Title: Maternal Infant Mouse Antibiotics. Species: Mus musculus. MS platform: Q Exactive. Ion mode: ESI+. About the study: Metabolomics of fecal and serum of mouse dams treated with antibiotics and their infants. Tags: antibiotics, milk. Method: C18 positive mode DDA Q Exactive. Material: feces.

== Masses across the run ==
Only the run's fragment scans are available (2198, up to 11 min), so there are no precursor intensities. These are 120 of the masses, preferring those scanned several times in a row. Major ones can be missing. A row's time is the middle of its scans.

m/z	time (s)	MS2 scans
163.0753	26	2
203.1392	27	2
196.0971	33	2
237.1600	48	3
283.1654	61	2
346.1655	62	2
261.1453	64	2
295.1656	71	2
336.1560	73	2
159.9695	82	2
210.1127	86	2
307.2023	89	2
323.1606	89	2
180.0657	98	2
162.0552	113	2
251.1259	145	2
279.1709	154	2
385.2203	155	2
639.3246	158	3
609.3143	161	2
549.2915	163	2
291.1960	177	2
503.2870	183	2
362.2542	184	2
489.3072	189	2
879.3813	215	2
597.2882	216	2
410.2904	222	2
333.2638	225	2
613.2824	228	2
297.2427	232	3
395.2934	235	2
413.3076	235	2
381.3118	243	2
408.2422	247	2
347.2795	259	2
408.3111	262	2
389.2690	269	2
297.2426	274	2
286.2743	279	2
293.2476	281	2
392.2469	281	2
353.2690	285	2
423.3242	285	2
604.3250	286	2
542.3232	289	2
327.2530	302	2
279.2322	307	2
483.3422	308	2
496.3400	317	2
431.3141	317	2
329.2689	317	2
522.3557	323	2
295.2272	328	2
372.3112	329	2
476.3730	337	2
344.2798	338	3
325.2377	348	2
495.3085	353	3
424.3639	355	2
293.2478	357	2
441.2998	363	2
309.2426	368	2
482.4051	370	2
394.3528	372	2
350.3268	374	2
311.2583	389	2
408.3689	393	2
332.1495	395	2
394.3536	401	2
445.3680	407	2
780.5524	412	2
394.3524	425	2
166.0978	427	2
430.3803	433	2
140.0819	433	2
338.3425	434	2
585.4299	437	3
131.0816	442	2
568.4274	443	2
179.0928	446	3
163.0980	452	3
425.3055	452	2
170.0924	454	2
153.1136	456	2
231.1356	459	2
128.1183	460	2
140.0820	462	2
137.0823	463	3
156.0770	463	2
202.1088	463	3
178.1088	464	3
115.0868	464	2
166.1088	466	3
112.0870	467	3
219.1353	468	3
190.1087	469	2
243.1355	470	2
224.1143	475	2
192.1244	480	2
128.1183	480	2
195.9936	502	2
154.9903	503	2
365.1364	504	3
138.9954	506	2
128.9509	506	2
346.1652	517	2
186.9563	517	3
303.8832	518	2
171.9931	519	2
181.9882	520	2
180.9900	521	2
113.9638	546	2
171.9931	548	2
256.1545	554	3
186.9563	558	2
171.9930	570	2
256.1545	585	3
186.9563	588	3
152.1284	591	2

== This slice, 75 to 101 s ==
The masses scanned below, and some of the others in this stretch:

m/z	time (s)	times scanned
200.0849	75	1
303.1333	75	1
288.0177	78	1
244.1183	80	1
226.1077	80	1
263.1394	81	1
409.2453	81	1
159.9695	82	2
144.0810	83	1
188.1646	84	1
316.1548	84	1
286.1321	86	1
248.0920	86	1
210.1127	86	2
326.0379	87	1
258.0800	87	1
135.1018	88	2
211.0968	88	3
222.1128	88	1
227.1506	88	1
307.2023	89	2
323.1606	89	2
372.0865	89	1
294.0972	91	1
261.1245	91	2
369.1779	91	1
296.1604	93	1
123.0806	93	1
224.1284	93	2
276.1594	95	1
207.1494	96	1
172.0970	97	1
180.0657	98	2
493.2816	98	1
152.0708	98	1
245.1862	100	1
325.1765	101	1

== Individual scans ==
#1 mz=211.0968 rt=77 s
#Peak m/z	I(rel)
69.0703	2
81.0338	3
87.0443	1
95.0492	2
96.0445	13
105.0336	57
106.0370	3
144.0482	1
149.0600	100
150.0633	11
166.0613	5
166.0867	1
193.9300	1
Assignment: Likely formula C11H14O4 ([M+H]+, ion C11H15O4+). Likely class: Benzene and substituted derivatives.
Peaks: 105.0336 = C7H5O+ loss of C4H10O3; 149.0600 = C9H9O2+ loss of C2H6O2
Possible structures for C11H14O4 [M+H]+ (probability): 0.57 2-(2-Hydroxyethoxy)ethyl benzoate, O=C(OCCOCCO)c1ccccc1; 0.43 other

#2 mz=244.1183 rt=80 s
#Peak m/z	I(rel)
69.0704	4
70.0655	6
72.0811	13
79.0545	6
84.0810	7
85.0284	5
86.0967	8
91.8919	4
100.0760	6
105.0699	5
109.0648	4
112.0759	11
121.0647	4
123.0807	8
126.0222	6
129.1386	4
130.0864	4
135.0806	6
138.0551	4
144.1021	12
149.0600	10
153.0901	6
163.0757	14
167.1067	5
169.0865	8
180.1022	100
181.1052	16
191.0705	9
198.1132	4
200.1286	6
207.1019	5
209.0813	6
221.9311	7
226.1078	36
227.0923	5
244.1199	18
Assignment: Ion formula probably C11H18NO5+.
Peaks: 70.0655 = C4H8N+ loss of C7H10O5; 72.0811 = C4H10N+ loss of C7H8O5; 79.0545 = C6H7+ loss of C5H11NO5; 84.0810 = C5H10N+ loss of C6H8O5; 85.0284 = C4H5O2+ loss of C7H13NO3; 86.0967 = C5H12N+ loss of C6H6O5; 100.0760 = C5H10NO+ loss of C6H8O4; 105.0699 = C8H9+ loss of C3H9NO5; 109.0648 = C7H9O+ loss of C4H9NO4; 112.0759 = C6H10NO+ loss of C5H8O4; 121.0647 = C8H9O+ loss of C3H9NO4; 123.0807 = C8H11O+ loss of C3H7NO4; 135.0806 = C9H11O+ loss of C2H7NO4; 138.0551 = C7H8NO2+ loss of C4H10O3; 144.1021 = C7H14NO2+ loss of C4H4O3; 149.0600 = C9H9O2+; 163.0757 = C10H11O2+; 167.1067 = C10H15O2+ loss of CH3NO3; 169.0865 = C9H13O3+ loss of C2H5NO2; 180.1022 = C10H14NO2+ loss of CH2O2 + H2O; 191.0705 = C11H11O3+ loss of 2 H2O + NH3; 198.1132 = C10H16NO3+ loss of CH2O2; 200.1286 = C10H18NO3+ loss of CO2; 209.0813 = C11H13O4+ loss of H2O + NH3; 226.1078 = C11H16NO4+ loss of H2O; 227.0923 = C11H15O5+ loss of NH3; 244.1199 = C11H18NO5+ precursor

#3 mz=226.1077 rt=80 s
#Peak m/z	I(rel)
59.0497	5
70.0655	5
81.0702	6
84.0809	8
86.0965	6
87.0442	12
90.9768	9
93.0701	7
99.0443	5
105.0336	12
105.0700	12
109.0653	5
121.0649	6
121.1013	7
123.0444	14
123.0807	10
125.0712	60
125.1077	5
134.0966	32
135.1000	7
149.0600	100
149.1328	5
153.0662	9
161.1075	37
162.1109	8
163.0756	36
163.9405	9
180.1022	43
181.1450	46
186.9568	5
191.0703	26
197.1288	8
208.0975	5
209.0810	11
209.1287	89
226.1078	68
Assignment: Composition C11H16NO4+; not identified further.
Peaks: 59.0497 = C3H7O+ loss of C8H9NO3; 70.0655 = C4H8N+ loss of C7H8O4; 81.0702 = C6H9+ loss of C5H7NO4; 84.0809 = C5H10N+ loss of C6H6O4; 86.0965 = C5H12N+ loss of C6H4O4; 87.0442 = C4H7O2+ loss of C7H9NO2; 93.0701 = C7H9+ loss of C4H7NO4; 99.0443 = C5H7O2+ loss of C6H9NO2; 105.0336 = C7H5O+ loss of C4H11NO3; 105.0700 = C8H9+ loss of C3H7NO4; 109.0653 = C7H9O+ loss of C4H7NO3; 121.0649 = C8H9O+ loss of C3H7NO3; 123.0444 = C7H7O2+ loss of C4H9NO2; 123.0807 = C8H11O+ loss of C3H5NO3; 134.0966 = C9H12N+ loss of C2H4O4; 149.0600 = C9H9O2+ loss of C2H7NO2; 163.0756 = C10H11O2+ loss of CH5NO2; 180.1022 = C10H14NO2+ loss of CH2O2; 191.0703 = C11H11O3+ loss of H2O + NH3; 208.0975 = C11H14NO3+ loss of H2O; 209.0810 = C11H13O4+ loss of NH3; 226.1078 = C11H16NO4+ precursor

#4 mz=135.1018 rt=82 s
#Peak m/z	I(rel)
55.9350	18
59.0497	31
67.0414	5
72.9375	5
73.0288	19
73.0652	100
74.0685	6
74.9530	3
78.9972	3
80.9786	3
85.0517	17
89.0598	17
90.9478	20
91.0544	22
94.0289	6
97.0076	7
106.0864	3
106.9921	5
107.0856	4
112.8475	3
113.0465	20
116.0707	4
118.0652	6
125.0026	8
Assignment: Likely formula C6H14O3 ([M+H]+, ion C6H15O3+). Likely class: Organooxygen compounds.
Peaks: 59.0497 = C3H7O+ loss of C3H8O2; 73.0288 = C3H5O2+; 73.0652 = C4H9O+ loss of C2H6O2; 89.0598 = C4H9O2+ loss of C2H6O

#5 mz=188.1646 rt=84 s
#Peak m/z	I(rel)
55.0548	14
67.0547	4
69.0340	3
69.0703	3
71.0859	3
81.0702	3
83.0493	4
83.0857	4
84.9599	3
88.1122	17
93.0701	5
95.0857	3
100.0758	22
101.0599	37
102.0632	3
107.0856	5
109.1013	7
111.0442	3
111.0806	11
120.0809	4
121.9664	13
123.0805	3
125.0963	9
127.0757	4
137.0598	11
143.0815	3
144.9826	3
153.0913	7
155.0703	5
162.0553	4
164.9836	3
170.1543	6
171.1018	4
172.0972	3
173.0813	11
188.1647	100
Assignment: Likely formula C10H21NO2 ([M+H]+, ion C10H22NO2+).
Peaks: 55.0548 = C4H7+ loss of C6H15NO2; 67.0547 = C5H7+; 69.0340 = C4H5O+; 69.0703 = C5H9+ loss of C5H13NO2; 71.0859 = C5H11+ loss of C5H11NO2; 81.0702 = C6H9+; 83.0493 = C5H7O+; 83.0857 = C6H11+ loss of C4H11NO2; 88.1122 = C5H14N+ loss of C5H8O2; 93.0701 = C7H9+; 95.0857 = C7H11+; 100.0758 = C5H10NO+ loss of C5H12O; 101.0599 = C5H9O2+ loss of C5H13N; 107.0856 = C8H11+; 109.1013 = C8H13+; 111.0806 = C7H11O+; 125.0963 = C8H13O+; 170.1543 = C10H20NO+ loss of H2O; 188.1647 = C10H22NO2+ precursor
Possible structures for C10H21NO2 [M+H]+ (probability): 0.06 5-(3-methylbutylamino)pentanoic acid, CC(C)CCNCCCCC(=O)O; 0.04 5-(pentylamino)pentanoic acid, CCCCCNCCCCC(=O)O; 0.90 other

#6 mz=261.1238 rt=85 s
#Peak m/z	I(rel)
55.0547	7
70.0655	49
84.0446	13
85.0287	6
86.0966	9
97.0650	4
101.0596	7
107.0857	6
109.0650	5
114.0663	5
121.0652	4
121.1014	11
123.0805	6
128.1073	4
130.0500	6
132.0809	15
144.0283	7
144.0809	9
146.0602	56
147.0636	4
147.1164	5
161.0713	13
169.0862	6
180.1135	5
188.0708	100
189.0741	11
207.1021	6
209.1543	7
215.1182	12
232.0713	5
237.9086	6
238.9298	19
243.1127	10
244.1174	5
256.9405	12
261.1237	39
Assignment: Composition C14H17N2O3+; not identified further.
Peaks: 55.0547 = C4H7+; 70.0655 = C4H8N+ loss of C10H9NO3; 84.0446 = C4H6NO+ loss of C10H11NO2; 85.0287 = C4H5O2+ loss of C10H12N2O; 86.0966 = C5H12N+ loss of C9H5NO3; 97.0650 = C6H9O+ loss of C8H8N2O2; 101.0596 = C5H9O2+ loss of C9H8N2O; 107.0857 = C8H11+ loss of C6H6N2O3; 109.0650 = C7H9O+ loss of C7H8N2O2; 121.0652 = C8H9O+ loss of C6H8N2O2; 123.0805 = C8H11O+ loss of C6H6N2O2; 130.0500 = C5H8NO3+ loss of C9H9N; 132.0809 = C9H10N+ loss of C5H7NO3; 144.0809 = C10H10N+ loss of C4H7NO3; 146.0602 = C9H8NO+ loss of C5H9NO2; 147.1164 = C11H15+ loss of C3H2N2O3; 161.0713 = C9H9N2O+ loss of C5H8O2; 169.0862 = C9H13O3+ loss of C5H4N2; 188.0708 = C11H10NO2+ loss of C3H7NO; 207.1021 = C12H15O3+ loss of C2H2N2; 215.1182 = C13H15N2O+ loss of CH2O2; 243.1127 = C14H15N2O2+ loss of H2O; 261.1237 = C14H17N2O3+ precursor

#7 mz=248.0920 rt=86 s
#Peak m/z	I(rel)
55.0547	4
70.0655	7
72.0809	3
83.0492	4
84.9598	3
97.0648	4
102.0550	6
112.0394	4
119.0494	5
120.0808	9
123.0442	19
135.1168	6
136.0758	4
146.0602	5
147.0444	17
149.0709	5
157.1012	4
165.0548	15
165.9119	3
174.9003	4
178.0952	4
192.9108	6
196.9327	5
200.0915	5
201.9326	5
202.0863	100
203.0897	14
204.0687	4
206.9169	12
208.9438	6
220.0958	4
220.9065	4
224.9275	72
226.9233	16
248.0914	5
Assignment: Likely formula C13H13NO4 ([M+H]+, ion C13H14NO4+).
Peaks: 70.0655 = C4H8N+ loss of C9H6O4; 97.0648 = C6H9O+ loss of C7H5NO3; 102.0550 = C4H8NO2+ loss of C9H6O2; 119.0494 = C8H7O+ loss of C5H7NO3; 120.0808 = C8H10N+ loss of C5H4O4; 123.0442 = C7H7O2+ loss of C6H7NO2; 136.0758 = C8H10NO+ loss of C5H4O3; 146.0602 = C9H8NO+ loss of C4H6O3; 147.0444 = C9H7O2+ loss of C4H7NO2; 165.0548 = C9H9O3+ loss of C4H5NO; 202.0863 = C12H12NO2+ loss of CH2O2; 248.0914 = C13H14NO4+ precursor
Possible structures for C13H13NO4 [M+H]+ (probability): 0.40 2-(but-2-ynoylamino)-3-(4-hydroxyphenyl)propanoic acid, CC#CC(=O)NC(Cc1ccc(O)cc1)C(=O)O; 0.60 other

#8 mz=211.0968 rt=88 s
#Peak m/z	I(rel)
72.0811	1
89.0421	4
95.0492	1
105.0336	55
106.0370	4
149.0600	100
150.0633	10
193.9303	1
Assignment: Likely formula C11H14O4 ([M+H]+, ion C11H15O4+).
Peaks: 105.0336 = C7H5O+ loss of C4H10O3; 149.0600 = C9H9O2+ loss of C2H6O2
Possible structures for C11H14O4 [M+H]+ (probability): 0.57 2-(2-Hydroxyethoxy)ethyl benzoate, O=C(OCCOCCO)c1ccccc1; 0.43 other

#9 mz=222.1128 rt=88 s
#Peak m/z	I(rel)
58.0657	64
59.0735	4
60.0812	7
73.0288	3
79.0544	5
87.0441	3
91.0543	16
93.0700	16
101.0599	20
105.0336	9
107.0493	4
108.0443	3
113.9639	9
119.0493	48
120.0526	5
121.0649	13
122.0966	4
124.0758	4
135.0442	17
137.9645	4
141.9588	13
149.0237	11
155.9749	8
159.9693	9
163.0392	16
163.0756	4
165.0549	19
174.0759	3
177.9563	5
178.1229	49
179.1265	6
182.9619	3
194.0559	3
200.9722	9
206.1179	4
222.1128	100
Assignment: Composition C12H16NO3+; not identified further.
Peaks: 58.0657 = C3H8N+ loss of C9H8O3; 60.0812 = C3H10N+ loss of C9H6O3; 73.0288 = C3H5O2+ loss of C9H11NO; 79.0544 = C6H7+ loss of C6H9NO3; 87.0441 = C4H7O2+ loss of C8H9NO; 91.0543 = C7H7+ loss of C5H9NO3; 93.0700 = C7H9+ loss of C5H7NO3; 101.0599 = C5H9O2+ loss of C7H7NO; 105.0336 = C7H5O+ loss of C5H11NO2; 107.0493 = C7H7O+ loss of C5H9NO2; 108.0443 = C6H6NO+ loss of C6H10O2; 119.0493 = C8H7O+ loss of C4H9NO2; 121.0649 = C8H9O+ loss of C4H7NO2; 122.0966 = C8H12N+ loss of C4H4O3; 124.0758 = C7H10NO+ loss of C5H6O2; 135.0442 = C8H7O2+ loss of C4H9NO; 149.0237 = C8H5O3+ loss of C4H11N; 163.0392 = C9H7O3+ loss of C3H9N; 163.0756 = C10H11O2+ loss of C2H5NO; 165.0549 = C9H9O3+ loss of C3H7N; 178.1229 = C11H16NO+ loss of CO2; 222.1128 = C12H16NO3+ precursor

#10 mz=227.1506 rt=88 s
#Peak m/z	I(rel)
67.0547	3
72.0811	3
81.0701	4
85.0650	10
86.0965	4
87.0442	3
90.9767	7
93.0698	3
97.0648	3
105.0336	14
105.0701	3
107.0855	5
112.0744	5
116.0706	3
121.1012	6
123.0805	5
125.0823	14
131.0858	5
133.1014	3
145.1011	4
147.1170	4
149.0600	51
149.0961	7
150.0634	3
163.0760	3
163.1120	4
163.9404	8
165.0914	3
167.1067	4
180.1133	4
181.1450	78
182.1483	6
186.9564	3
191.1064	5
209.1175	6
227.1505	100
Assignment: Ion formula probably C10H19N4O2+. The call may need more than this one scan.
Peaks: 67.0547 = C5H7+ loss of C5H12N4O2; 81.0701 = C6H9+ loss of C4H10N4O2; 85.0650 = C5H9O+ loss of C5H10N4O; 86.0965 = C5H12N+ loss of C5H7N3O2; 87.0442 = C4H7O2+ loss of C6H12N4; 97.0648 = C6H9O+ loss of C4H10N4O; 105.0336 = C7H5O+; 107.0855 = C8H11+ loss of C2H8N4O2; 116.0706 = C5H10NO2+ loss of C5H9N3; 123.0805 = C8H11O+ loss of C2H8N4O; 125.0823 = C5H9N4+ loss of C5H10O2; 180.1133 = C9H14N3O+ loss of CH5NO; 181.1450 = C9H17N4+ loss of CH2O2; 227.1505 = C10H19N4O2+ precursor

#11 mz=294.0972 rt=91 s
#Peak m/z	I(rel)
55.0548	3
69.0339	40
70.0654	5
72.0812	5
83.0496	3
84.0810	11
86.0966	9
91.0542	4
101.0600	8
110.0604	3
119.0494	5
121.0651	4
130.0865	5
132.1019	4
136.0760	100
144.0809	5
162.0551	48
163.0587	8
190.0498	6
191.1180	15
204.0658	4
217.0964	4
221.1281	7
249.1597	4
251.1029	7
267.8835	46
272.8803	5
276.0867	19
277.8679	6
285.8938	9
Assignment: Likely formula C14H15NO6 ([M+H]+, ion C14H16NO6+).
Peaks: 69.0339 = C4H5O+; 70.0654 = C4H8N+; 72.0812 = C4H10N+; 84.0810 = C5H10N+; 101.0600 = C5H9O2+ loss of C9H7NO4; 119.0494 = C8H7O+ loss of C6H9NO5; 130.0865 = C6H12NO2+ loss of C8H4O4; 136.0760 = C8H10NO+ loss of C6H6O5; 144.0809 = C10H10N+ loss of C4H6O6; 162.0551 = C9H8NO2+ loss of C5H8O4; 190.0498 = C10H8NO3+ loss of C4H8O3; 276.0867 = C14H14NO5+ loss of H2O

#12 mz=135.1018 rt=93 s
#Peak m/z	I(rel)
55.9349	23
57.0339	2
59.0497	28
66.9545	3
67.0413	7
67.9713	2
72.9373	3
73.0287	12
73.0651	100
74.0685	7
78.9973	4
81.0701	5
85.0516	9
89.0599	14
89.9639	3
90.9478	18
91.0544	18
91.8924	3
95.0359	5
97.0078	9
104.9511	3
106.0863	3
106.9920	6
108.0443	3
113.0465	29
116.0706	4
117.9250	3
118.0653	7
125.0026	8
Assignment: Likely formula C6H14O3 ([M+H]+, ion C6H15O3+).
Peaks: 59.0497 = C3H7O+ loss of C3H8O2; 73.0287 = C3H5O2+; 73.0651 = C4H9O+ loss of C2H6O2; 81.0701 = C6H9+ loss of 3 H2O; 89.0599 = C4H9O2+ loss of C2H6O

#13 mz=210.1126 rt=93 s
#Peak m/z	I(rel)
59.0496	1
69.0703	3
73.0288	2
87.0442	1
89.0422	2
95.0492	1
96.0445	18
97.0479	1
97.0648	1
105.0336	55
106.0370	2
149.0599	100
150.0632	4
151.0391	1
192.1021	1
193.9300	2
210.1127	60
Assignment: Composition C11H16NO3+; not identified further.
Peaks: 96.0445 = C5H6NO+ loss of C6H10O2; 105.0336 = C7H5O+ loss of C4H11NO2; 149.0599 = C9H9O2+ loss of C2H7NO; 210.1127 = C11H16NO3+ precursor
Possible structures for C11H15NO3 [M+H]+ (probability): 0.22 N,N-bis(2-hydroxyethyl)benzamide, O=C(c1ccccc1)N(CCO)CCO; 0.78 other

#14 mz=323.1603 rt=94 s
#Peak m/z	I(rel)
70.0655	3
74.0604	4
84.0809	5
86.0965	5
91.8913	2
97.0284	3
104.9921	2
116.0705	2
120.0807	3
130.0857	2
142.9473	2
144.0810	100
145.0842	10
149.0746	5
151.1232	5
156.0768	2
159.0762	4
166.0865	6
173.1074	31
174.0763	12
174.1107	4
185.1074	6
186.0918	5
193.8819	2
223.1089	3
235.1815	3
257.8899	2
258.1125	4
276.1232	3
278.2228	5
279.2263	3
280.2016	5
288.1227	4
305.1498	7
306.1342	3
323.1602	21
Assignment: Likely formula C16H22N2O5 ([M+H]+, ion C16H23N2O5+).
Peaks: 84.0809 = C5H10N+; 86.0965 = C5H12N+; 144.0810 = C10H10N+ loss of C6H13NO5; 151.1232 = C9H15N2+ loss of C7H8O5; 166.0865 = C9H12NO2+ loss of C7H11NO3; 173.1074 = C11H13N2+ loss of C5H10O5; 174.0763 = C7H12NO4+ loss of C9H11NO; 185.1074 = C12H13N2+ loss of C4H10O5; 186.0918 = C12H12NO+ loss of C4H11NO4; 305.1498 = C16H21N2O4+ loss of H2O; 323.1602 = C16H23N2O5+ precursor
Possible structures for C16H22N2O5 [M+H]+ (probability): 0.07 NCCc1cn(C2OC(CO)C(O)C(O)C2O)c2ccccc12; 0.04 OCC1OC(NCCc2c[nH]c3ccccc23)C(O)C(O)C1O (in silico); 0.89 other

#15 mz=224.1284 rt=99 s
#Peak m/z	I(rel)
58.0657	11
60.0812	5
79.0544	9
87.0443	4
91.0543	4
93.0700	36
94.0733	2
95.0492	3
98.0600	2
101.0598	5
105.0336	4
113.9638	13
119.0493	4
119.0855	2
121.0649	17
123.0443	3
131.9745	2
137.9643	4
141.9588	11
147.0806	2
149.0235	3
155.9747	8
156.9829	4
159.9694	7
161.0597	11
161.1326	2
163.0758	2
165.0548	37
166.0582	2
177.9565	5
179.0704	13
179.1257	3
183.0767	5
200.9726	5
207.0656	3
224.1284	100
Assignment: Composition C12H18NO3+; not identified further.
Peaks: 58.0657 = C3H8N+ loss of C9H10O3; 60.0812 = C3H10N+ loss of C9H8O3; 79.0544 = C6H7+ loss of C6H11NO3; 87.0443 = C4H7O2+ loss of C8H11NO; 91.0543 = C7H7+ loss of C5H11NO3; 93.0700 = C7H9+ loss of C5H9NO3; 95.0492 = C6H7O+ loss of C6H11NO2; 98.0600 = C5H8NO+ loss of C7H10O2; 101.0598 = C5H9O2+ loss of C7H9NO; 105.0336 = C7H5O+ loss of C5H13NO2; 119.0493 = C8H7O+ loss of C4H11NO2; 119.0855 = C9H11+ loss of C3H7NO3; 121.0649 = C8H9O+ loss of C4H9NO2; 123.0443 = C7H7O2+ loss of C5H11NO; 147.0806 = C10H11O+ loss of C2H7NO2; 161.0597 = C10H9O2+; 163.0758 = C10H11O2+ loss of C2H7NO; 165.0548 = C9H9O3+ loss of C3H9N; 179.0704 = C10H11O3+ loss of C2H7N; 224.1284 = C12H18NO3+ precursor

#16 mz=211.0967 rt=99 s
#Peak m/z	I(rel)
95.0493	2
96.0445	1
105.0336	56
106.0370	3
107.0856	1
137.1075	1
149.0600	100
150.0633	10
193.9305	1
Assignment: Likely formula C11H14O4 ([M+H]+, ion C11H15O4+).
Peaks: 105.0336 = C7H5O+ loss of C4H10O3; 149.0600 = C9H9O2+ loss of C2H6O2
Possible structures for C11H14O4 [M+H]+ (probability): 0.57 2-(2-Hydroxyethoxy)ethyl benzoate, O=C(OCCOCCO)c1ccccc1; 0.43 other

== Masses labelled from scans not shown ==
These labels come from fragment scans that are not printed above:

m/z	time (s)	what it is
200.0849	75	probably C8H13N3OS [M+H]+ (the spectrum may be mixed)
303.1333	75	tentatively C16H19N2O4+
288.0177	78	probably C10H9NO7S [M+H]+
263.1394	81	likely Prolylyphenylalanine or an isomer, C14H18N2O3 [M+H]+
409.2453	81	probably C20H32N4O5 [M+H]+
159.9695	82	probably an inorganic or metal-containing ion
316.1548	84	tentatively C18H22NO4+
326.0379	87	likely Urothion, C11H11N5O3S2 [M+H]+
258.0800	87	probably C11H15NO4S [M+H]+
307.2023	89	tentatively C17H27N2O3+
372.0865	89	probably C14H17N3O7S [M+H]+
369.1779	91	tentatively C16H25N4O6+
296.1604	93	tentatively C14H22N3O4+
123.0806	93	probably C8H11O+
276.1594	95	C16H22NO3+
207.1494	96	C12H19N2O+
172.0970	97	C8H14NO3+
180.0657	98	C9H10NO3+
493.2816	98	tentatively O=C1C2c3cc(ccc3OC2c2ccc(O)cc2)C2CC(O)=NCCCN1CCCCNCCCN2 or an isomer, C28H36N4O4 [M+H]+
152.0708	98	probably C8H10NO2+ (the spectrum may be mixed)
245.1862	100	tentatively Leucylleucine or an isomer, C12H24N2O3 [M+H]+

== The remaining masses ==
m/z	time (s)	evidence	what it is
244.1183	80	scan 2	tentatively C11H18NO5+
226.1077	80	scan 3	C11H16NO4+
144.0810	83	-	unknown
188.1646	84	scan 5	probably C10H21NO2 [M+H]+
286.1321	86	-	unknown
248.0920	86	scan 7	probably C13H13NO4 [M+H]+
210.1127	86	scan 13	C11H16NO3+
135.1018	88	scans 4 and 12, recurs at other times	probably C6H14O3 [M+H]+ (perhaps background, or a peak's tail)
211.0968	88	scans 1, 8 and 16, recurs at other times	probably C11H14O4 [M+H]+ (perhaps background, or a peak's tail)
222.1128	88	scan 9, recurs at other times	C12H16NO3+ (perhaps background, or a peak's tail)
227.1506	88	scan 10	tentatively C10H19N4O2+
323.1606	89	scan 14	probably C16H22N2O5 [M+H]+
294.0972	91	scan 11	probably C14H15NO6 [M+H]+
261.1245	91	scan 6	C14H17N2O3+
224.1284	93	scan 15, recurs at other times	C12H18NO3+ (perhaps background, or a peak's tail)
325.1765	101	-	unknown